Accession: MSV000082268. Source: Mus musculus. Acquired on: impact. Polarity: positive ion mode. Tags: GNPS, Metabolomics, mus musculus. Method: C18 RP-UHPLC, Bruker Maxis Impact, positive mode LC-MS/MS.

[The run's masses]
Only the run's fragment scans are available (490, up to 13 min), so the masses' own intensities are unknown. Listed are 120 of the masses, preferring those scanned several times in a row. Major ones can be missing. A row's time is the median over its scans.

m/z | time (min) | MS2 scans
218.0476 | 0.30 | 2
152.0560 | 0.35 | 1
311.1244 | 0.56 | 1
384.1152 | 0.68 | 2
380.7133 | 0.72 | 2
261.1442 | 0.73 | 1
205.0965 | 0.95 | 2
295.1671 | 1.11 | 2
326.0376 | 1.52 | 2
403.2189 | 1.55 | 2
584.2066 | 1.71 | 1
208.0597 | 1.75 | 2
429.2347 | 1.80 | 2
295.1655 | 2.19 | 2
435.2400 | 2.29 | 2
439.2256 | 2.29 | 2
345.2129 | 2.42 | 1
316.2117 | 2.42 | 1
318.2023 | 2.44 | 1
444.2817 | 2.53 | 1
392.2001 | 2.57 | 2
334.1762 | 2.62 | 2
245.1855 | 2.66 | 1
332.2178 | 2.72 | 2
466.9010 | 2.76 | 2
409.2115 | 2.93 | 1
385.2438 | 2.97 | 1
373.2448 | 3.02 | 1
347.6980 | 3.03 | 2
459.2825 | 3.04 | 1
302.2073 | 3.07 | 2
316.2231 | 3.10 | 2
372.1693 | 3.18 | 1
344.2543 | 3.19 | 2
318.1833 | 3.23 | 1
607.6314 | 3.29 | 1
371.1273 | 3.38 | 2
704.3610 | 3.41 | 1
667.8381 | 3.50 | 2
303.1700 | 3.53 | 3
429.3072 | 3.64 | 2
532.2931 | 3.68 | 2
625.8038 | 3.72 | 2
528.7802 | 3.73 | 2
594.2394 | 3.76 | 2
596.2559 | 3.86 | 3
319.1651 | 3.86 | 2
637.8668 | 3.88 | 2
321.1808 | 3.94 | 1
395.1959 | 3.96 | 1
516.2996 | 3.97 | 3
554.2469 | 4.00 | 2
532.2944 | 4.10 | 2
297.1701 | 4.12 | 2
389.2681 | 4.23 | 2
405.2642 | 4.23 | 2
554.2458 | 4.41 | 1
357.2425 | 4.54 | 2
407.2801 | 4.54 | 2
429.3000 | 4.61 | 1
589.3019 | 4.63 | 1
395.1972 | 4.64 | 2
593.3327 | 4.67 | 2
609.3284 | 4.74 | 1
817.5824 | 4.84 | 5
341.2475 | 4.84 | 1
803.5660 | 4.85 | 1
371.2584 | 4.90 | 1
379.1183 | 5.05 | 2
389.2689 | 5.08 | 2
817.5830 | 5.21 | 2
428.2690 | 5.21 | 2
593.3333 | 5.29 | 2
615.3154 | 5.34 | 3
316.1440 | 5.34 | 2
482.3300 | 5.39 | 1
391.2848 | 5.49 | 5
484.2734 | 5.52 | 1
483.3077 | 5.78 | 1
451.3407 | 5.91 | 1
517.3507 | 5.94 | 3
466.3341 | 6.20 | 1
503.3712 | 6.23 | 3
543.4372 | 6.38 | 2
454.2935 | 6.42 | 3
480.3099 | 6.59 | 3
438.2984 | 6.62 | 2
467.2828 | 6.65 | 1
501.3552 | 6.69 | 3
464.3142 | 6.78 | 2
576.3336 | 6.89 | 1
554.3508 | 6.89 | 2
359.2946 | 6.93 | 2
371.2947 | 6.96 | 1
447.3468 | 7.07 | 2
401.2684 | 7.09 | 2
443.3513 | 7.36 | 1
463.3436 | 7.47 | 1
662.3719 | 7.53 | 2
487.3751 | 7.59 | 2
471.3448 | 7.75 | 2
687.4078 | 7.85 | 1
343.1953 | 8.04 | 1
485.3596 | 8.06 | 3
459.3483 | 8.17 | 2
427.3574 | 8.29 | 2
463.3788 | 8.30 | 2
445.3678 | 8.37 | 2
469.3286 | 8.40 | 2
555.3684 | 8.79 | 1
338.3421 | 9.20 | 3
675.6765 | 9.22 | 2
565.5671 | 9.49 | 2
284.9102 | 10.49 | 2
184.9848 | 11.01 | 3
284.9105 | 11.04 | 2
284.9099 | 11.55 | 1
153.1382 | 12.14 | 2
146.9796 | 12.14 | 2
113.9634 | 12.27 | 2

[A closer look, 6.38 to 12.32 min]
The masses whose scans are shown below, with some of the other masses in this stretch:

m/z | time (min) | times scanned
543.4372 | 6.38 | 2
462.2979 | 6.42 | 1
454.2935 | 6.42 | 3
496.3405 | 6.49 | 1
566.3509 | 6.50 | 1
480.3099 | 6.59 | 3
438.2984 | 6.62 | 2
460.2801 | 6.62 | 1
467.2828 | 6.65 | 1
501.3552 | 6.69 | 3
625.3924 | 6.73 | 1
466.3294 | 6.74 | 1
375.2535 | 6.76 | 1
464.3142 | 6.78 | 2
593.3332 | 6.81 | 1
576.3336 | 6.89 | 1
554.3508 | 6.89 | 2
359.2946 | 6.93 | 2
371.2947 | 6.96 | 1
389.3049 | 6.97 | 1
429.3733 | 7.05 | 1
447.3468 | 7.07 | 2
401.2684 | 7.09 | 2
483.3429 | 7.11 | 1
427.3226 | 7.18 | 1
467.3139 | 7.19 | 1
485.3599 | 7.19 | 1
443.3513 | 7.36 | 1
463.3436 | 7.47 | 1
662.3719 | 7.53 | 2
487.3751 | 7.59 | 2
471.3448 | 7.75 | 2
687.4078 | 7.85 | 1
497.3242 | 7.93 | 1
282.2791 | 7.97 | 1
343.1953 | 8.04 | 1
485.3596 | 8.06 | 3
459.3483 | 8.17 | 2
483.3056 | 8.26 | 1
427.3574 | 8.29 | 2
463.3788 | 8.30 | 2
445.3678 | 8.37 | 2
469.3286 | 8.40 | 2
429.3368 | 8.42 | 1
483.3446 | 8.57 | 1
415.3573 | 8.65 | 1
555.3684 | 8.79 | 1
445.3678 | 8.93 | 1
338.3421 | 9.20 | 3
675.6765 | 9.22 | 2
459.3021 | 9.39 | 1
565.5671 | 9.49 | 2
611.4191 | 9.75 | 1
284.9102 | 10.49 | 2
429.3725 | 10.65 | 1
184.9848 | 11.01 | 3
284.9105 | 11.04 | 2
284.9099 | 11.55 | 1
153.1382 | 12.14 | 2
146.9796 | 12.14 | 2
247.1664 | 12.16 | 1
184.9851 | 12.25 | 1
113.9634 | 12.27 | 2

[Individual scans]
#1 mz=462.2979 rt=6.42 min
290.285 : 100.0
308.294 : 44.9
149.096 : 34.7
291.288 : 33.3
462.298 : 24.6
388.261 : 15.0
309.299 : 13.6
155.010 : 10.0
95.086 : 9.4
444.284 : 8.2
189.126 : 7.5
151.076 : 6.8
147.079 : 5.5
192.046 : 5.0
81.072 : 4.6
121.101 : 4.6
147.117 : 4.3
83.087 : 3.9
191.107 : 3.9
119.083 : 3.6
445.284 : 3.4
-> Probably LPE O-18:3, C23H44NO6P, as [M+H]+.

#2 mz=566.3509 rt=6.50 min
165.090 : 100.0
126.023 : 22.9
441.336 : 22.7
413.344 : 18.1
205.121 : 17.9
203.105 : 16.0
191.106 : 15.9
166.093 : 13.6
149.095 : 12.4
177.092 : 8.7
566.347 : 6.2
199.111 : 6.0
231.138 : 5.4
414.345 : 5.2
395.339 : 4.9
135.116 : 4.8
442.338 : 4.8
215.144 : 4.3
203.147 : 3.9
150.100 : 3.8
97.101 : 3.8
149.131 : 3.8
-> Tentative composition C31H52NO6S+. This scan alone may not settle the call.

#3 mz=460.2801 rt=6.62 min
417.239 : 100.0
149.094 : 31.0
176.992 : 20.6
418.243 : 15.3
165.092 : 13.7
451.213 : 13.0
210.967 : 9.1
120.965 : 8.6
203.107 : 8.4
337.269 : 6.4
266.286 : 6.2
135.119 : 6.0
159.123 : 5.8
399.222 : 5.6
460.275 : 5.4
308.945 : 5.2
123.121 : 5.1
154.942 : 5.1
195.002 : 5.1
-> The ion is C21H44NNaO6P+. Another ion of the same compound would help confirm this.

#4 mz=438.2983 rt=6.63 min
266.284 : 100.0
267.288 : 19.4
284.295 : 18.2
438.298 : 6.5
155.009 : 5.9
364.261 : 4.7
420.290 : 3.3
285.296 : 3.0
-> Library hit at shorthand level: LPE O-16:1 | C21H44NO6P | [M+H]+. Belongs to ether lysophosphatidylethanolamine.

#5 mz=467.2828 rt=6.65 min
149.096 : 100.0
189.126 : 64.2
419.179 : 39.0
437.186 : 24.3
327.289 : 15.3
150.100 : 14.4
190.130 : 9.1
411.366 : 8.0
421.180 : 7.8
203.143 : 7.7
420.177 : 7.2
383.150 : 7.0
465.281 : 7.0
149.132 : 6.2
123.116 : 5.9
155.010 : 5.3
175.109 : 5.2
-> Small ions: 149.132 C11H17+, 149.096 C10H13O+, 123.116 C9H15+.

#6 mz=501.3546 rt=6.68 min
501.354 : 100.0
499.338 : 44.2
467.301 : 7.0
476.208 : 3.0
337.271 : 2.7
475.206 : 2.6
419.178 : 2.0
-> Tentative composition C29H50NaO5+. This scan alone may not settle the call.

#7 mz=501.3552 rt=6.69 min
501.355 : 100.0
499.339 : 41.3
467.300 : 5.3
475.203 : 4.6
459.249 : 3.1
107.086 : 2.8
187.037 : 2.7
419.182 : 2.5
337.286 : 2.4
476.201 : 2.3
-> Tentative composition C29H50NaO5+. This scan alone may not settle the call.

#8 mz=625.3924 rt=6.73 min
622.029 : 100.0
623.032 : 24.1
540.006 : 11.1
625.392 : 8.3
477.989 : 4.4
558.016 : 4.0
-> The ion is C32H58NaO10+. Another ion of the same compound would help confirm this. Some main peaks are unassigned, so the spectrum may be mixed.

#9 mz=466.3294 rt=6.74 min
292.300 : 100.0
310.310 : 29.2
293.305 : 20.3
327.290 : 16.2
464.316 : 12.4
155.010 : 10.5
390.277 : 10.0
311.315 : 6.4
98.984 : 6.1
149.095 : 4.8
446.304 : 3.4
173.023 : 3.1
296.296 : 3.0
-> Assigned product ions: 310.310 C20H40NO+, 292.300 C20H38N+, 155.010 C3H8O5P+. Probably LPE O-18:1, C23H48NO6P, as [M+H]+.

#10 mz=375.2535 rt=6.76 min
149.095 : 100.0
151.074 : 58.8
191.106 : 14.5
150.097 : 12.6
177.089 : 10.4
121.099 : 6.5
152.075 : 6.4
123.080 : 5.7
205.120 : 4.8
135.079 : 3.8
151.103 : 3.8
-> Peaks explained: 191.106 C12H15O2+, 151.074 C9H11O2+, 149.095 C10H13O+, 123.080 C8H11O+. Tentative composition C23H35O4+.
Ranked candidates for C23H34O4 [M+H]+:
- C=CC(c1c(OC)cc(CCCCC)cc1OC)C(CCC(=C)C)C(=O)O, p=0.09
- CCC(=O)C(CCC(=CCCc1ccc(OC)c(OC)c1)CC)C(=O)CC, p=0.03
- CC(=CCCC1(C)CCc2cc(O)c(C)c(C)c2O1)CCCC(C)C(=O)O, p=0.03
- none of these, p=0.85

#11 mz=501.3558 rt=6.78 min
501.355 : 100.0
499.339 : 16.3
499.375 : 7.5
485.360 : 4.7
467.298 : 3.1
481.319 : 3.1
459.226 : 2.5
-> Tentative composition C29H50NaO5+.

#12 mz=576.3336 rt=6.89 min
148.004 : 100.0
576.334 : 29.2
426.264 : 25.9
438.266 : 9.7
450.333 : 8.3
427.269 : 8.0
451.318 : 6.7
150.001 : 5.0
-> Fragment formulas: 450.333 C28H45NNaO2+, 426.264 C21H41NNaO4S+. Ion C30H51NNaO6S+, likely [M+Na]+ of C30H51NO6S; structure open. Class: Prenol lipids.
Ranked candidates for C30H51NO6S [M+Na]+:
- Cc1c(O)cc2c(c1C)OC(C)(CCCC(C)CCCC(C)CCCC(C)C(=O)NCCS(=O)(=O)O)CC2 (in silico), p=0.20
- none of these, p=0.80

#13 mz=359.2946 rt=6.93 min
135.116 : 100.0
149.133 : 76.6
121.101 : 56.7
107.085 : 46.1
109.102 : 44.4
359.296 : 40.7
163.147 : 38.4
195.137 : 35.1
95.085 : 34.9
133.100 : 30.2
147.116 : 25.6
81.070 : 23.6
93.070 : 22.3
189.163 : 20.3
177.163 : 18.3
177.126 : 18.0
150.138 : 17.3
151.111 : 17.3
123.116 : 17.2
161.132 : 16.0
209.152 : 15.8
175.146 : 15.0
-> Assigned ions: 195.137 C12H19O2+, 163.147 C12H19+, 149.133 C11H17+, 135.116 C10H15+, 121.101 C9H13+, 107.085 C8H11+. [M+H-H2O]+ of C24H40O3; best candidate, uncertain: Lithocholic acid, CC(CCC(=O)O)C1CCC2C3CCC4CC(O)CCC4(C)C3CCC12C. Class: Steroids and steroid derivatives.
Ranked candidates for C24H40O3 [M+H-H2O]+:
- Lithocholic acid, CC(CCC(=O)O)C1CCC2C3CCC4CC(O)CCC4(C)C3CCC12C, p=0.60
- CC(CCC(=O)O)C1CCC2C3CCC4CCCC(O)C4(C)C3CCC12C, p=0.04
- 7alpha-Hydroxy-5beta-cholan-24-oic Acid, CC(CCC(=O)O)C1CCC2C3C(O)CC4CCCCC4(C)C3CCC12C, p=0.03
- none of these, p=0.33

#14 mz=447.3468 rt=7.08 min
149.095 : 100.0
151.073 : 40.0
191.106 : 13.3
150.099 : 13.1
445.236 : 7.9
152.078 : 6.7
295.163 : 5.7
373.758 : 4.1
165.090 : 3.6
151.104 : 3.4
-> Ion C28H47O4+, likely [M+H]+ of C28H46O4; structure open. This scan alone may not settle the call.
Ranked candidates for C28H46O4 [M+H]+:
- 13'-Carboxy-gamma-tocopherol, Cc1c(O)cc2c(c1C)OC(C)(CCCC(C)CCCC(C)CCCC(C)C(=O)O)CC2, p=0.33
- COc1cc(C)c2c(c1)CCC(C)(CCCC(C)CCCC(C)CCCC(C)C(=O)O)O2, p=0.03
- none of these, p=0.64

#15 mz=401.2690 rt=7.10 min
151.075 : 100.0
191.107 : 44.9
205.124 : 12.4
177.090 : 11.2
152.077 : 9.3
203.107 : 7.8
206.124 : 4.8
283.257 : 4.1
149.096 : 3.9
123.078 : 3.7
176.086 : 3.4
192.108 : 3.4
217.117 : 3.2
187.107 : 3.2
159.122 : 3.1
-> Assigned product ions: 191.107 C12H15O2+, 177.090 C11H13O2+, 151.075 C9H11O2+. [M+H]+ of C25H36O4; best candidate, uncertain: 11'-carboxy-gamma-tocotrienol, CC(=CCCC1(C)CCc2cc(O)c(C)c(C)c2O1)CCC=C(C)CCC(=O)O.
Ranked candidates for C25H36O4 [M+H]+:
- 11'-carboxy-gamma-tocotrienol, CC(=CCCC1(C)CCc2cc(O)c(C)c(C)c2O1)CCC=C(C)CCC(=O)O, p=0.53
- none of these, p=0.47

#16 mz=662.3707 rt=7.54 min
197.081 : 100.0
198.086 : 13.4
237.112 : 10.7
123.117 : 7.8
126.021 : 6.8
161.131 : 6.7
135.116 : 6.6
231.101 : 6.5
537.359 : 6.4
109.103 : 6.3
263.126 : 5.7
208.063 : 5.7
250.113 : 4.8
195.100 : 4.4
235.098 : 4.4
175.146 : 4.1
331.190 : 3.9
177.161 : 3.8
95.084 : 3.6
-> Tentative composition C36H56NO8S+. This scan alone may not settle the call.

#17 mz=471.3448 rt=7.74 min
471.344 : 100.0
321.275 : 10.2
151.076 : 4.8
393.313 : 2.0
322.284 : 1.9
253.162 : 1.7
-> Tentative composition C28H48NaO4+.

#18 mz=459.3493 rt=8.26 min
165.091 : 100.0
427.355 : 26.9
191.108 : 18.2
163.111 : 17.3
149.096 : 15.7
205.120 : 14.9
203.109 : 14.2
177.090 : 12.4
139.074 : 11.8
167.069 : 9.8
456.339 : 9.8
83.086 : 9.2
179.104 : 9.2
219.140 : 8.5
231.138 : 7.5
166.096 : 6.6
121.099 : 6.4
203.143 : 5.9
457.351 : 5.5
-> Small ions: 165.091 C10H13O2+, 149.096 C10H13O+.

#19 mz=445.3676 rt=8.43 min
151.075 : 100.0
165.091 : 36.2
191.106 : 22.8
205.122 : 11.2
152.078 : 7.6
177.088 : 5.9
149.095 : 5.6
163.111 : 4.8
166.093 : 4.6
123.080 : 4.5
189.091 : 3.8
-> Assigned product ions: 165.091 C10H13O2+, 151.075 C9H11O2+. Tentative composition C29H49O3+. Class: Prenol lipids.

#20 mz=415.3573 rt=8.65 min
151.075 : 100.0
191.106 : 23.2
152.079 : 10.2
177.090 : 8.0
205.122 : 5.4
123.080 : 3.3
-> Assigned product ions: 205.122 C13H17O2+, 191.106 C12H15O2+, 177.090 C11H13O2+, 151.075 C9H11O2+. Tentative composition C28H47O2+. Class: Prenol lipids.

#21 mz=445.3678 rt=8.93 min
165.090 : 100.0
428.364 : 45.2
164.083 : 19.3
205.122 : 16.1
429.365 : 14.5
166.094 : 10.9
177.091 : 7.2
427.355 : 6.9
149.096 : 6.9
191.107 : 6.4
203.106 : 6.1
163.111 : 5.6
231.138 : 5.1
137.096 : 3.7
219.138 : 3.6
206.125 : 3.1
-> Assigned product ions: 205.122 C13H17O2+, 165.090 C10H13O2+. The ion is C29H49O3+. Class: Prenol lipids.

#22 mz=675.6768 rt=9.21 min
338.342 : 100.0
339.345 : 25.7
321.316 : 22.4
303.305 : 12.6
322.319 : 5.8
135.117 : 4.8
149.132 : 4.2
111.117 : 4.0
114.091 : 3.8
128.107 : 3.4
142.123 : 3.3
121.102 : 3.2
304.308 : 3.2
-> Assigned product ions: 338.342 C22H44NO+, 321.316 C22H41O+, 303.305 C22H39+, 149.132 C11H17+, 135.117 C10H15+. The ion is C44H87N2O2+. Class: Fatty Acyls.

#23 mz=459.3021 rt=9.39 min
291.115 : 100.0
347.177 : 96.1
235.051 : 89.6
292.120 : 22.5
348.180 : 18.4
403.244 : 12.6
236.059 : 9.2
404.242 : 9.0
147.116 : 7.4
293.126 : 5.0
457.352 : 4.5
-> Assigned product ions: 347.177 C20H28O3P+, 291.115 C16H20O3P+, 235.051 C12H12O3P+, 147.116 C11H15+. Ion C28H44O3P+, likely [M+H]+ of C28H43O3P; structure open. Class: Benzene and substituted derivatives.
Ranked candidates for C28H43O3P [M+H]+:
- bis(2,4-ditert-butylphenyl) hydrogen phosphite, CC(C)(C)c1ccc(OP(O)Oc2ccc(C(C)(C)C)cc2C(C)(C)C)c(C(C)(C)C)c1, p=0.49
- bis(3,5-ditert-butylphenyl) hydrogen phosphite, CC(C)(C)c1cc(OP(O)Oc2cc(C(C)(C)C)cc(C(C)(C)C)c2)cc(C(C)(C)C)c1, p=0.03
- bis(3,4-ditert-butylphenyl) hydrogen phosphite, CC(C)(C)c1ccc(OP(O)Oc2ccc(C(C)(C)C)c(C(C)(C)C)c2)cc1C(C)(C)C, p=0.03
- none of these, p=0.45

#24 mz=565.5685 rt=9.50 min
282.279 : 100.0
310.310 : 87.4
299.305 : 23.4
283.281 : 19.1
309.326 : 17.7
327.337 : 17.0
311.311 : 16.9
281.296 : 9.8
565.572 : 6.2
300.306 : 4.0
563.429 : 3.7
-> [M+H]+ of C36H72N2O2; probably N-[2-(hexadecanoylamino)ethyl]octadecanamide, CCCCCCCCCCCCCCCCCC(=O)NCCNC(=O)CCCCCCCCCCCCCCC or a near isomer. Class: Fatty Acyls.

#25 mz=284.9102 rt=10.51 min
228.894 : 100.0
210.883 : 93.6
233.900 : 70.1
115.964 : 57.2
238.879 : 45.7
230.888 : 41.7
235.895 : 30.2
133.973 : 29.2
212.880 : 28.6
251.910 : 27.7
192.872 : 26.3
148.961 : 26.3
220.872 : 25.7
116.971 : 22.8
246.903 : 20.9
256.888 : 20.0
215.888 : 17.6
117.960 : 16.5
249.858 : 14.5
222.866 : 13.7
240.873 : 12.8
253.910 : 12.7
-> Likely inorganic or metal-containing ion.

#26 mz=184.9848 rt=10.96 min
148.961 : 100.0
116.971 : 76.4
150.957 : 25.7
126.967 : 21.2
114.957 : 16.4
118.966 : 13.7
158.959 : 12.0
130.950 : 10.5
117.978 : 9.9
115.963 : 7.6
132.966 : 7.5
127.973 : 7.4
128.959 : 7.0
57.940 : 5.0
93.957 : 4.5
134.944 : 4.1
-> Likely inorganic or metal-containing ion.

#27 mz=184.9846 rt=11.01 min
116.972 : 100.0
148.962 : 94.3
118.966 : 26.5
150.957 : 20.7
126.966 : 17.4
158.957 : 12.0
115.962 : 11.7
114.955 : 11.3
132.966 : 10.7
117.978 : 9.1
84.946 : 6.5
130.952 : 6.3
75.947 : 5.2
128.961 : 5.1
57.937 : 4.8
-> Likely inorganic or metal-containing ion.

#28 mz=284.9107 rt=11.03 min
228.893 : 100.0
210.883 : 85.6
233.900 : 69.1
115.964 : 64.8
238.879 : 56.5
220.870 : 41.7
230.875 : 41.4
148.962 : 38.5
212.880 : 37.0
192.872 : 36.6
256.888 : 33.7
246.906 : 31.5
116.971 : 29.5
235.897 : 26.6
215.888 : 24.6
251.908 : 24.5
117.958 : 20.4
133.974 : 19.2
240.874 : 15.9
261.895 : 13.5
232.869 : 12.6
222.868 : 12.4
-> Likely inorganic or metal-containing ion.

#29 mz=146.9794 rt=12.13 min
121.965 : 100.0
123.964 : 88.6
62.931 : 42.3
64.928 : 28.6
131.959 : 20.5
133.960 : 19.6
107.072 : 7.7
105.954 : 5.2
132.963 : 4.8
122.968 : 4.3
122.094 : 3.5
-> Likely inorganic or metal-containing ion.

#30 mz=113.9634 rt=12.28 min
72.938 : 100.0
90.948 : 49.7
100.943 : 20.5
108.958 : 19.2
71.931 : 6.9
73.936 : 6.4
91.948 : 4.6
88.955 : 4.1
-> Likely inorganic or metal-containing ion.

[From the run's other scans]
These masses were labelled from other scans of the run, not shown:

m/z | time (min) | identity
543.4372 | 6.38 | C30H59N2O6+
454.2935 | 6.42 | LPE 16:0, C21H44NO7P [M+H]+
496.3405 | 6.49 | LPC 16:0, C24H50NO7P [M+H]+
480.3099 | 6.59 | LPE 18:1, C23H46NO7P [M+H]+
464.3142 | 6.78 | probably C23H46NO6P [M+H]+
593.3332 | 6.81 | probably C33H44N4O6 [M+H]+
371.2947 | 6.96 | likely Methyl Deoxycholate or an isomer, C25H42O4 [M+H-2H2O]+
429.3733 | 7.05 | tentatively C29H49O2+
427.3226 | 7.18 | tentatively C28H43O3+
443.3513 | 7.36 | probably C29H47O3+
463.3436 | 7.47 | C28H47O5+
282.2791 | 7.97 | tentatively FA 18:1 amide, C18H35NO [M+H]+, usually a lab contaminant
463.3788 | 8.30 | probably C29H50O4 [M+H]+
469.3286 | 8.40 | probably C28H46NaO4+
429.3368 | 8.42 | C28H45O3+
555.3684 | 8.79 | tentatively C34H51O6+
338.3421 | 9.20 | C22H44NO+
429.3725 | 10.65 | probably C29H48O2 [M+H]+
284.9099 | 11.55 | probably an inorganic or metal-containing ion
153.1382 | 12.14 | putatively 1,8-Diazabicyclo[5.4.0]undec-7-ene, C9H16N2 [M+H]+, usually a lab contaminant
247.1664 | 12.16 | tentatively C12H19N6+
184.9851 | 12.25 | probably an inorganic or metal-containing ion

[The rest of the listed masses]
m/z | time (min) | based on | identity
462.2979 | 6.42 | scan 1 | likely LPE O-18:3, C23H44NO6P [M+H]+
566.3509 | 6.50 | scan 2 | tentatively C31H52NO6S+
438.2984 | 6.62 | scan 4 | putatively LPE O-16:1, C21H44NO6P [M+H]+
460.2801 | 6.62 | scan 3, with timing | probably [M+Na]+ of the molecule that gives 438.2984 (putatively LPE O-16:1)
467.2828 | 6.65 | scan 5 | unassigned
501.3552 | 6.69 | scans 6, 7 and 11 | tentatively C29H50NaO5+
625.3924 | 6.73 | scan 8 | probably C32H58NaO10+ (the spectrum may be mixed)
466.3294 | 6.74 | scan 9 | likely LPE O-18:1, C23H48NO6P [M+H]+
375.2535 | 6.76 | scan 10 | tentatively C23H35O4+
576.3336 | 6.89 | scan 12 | probably C30H51NO6S [M+Na]+
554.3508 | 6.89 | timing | probably [M+H]+ of the molecule that gives 576.3336 (C30H51NO6S)
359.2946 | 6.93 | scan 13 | tentatively Lithocholic acid, C24H40O3 [M+H-H2O]+
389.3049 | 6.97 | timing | probably [M+H-H2O]+ of the molecule that gives 371.2947 (likely Methyl Deoxycholate or an isomer)
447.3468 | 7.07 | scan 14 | probably C28H46O4 [M+H]+
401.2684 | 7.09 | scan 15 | tentatively 11'-carboxy-gamma-tocotrienol, C25H36O4 [M+H]+
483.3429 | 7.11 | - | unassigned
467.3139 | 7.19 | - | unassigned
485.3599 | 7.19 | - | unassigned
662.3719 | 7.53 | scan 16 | tentatively C36H56NO8S+
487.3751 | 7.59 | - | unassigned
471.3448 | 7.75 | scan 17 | tentatively C28H48NaO4+
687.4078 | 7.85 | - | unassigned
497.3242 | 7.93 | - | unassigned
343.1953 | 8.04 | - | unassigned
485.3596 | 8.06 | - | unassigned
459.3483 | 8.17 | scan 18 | unassigned
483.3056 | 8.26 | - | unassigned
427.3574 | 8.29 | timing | probably [M+H-2H2O]+ of the molecule that gives 463.3788 (C29H50O4)
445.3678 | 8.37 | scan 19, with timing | probably [M+H-H2O]+ of the molecule that gives 463.3788 (C29H50O4)
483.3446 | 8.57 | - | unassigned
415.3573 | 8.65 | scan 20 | tentatively C28H47O2+
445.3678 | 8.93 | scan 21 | C29H49O3+
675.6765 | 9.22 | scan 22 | C44H87N2O2+
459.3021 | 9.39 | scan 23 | probably C28H43O3P [M+H]+
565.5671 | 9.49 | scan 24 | likely N-[2-(hexadecanoylamino)ethyl]octadecanamide or an isomer, C36H72N2O2 [M+H]+, usually a lab contaminant
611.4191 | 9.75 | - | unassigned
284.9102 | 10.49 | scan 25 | probably an inorganic or metal-containing ion
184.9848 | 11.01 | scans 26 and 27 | probably an inorganic or metal-containing ion
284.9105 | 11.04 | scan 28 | probably an inorganic or metal-containing ion
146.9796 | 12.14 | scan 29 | probably an inorganic or metal-containing ion
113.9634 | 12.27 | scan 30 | probably an inorganic or metal-containing ion

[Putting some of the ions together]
- At 6.62 min, 2 masses probably come from one molecule, putatively LPE O-16:1 (C21H44NO6P): 438.2984 [M+H]+ and 460.2801 [M+Na]+.
- At 6.89 min, 2 masses probably come from one molecule, C30H51NO6S: 576.3336 [M+Na]+ and 554.3508 [M+H]+.
- At 6.96 min, 2 masses probably come from one molecule, likely Methyl Deoxycholate or an isomer (C25H42O4): 371.2947 [M+H-2H2O]+ and 389.3049 [M+H-H2O]+.
- At 8.30 min, 3 masses probably come from one molecule, C29H50O4: 463.3788 [M+H]+, 445.3678 [M+H-H2O]+ and 427.3574 [M+H-2H2O]+.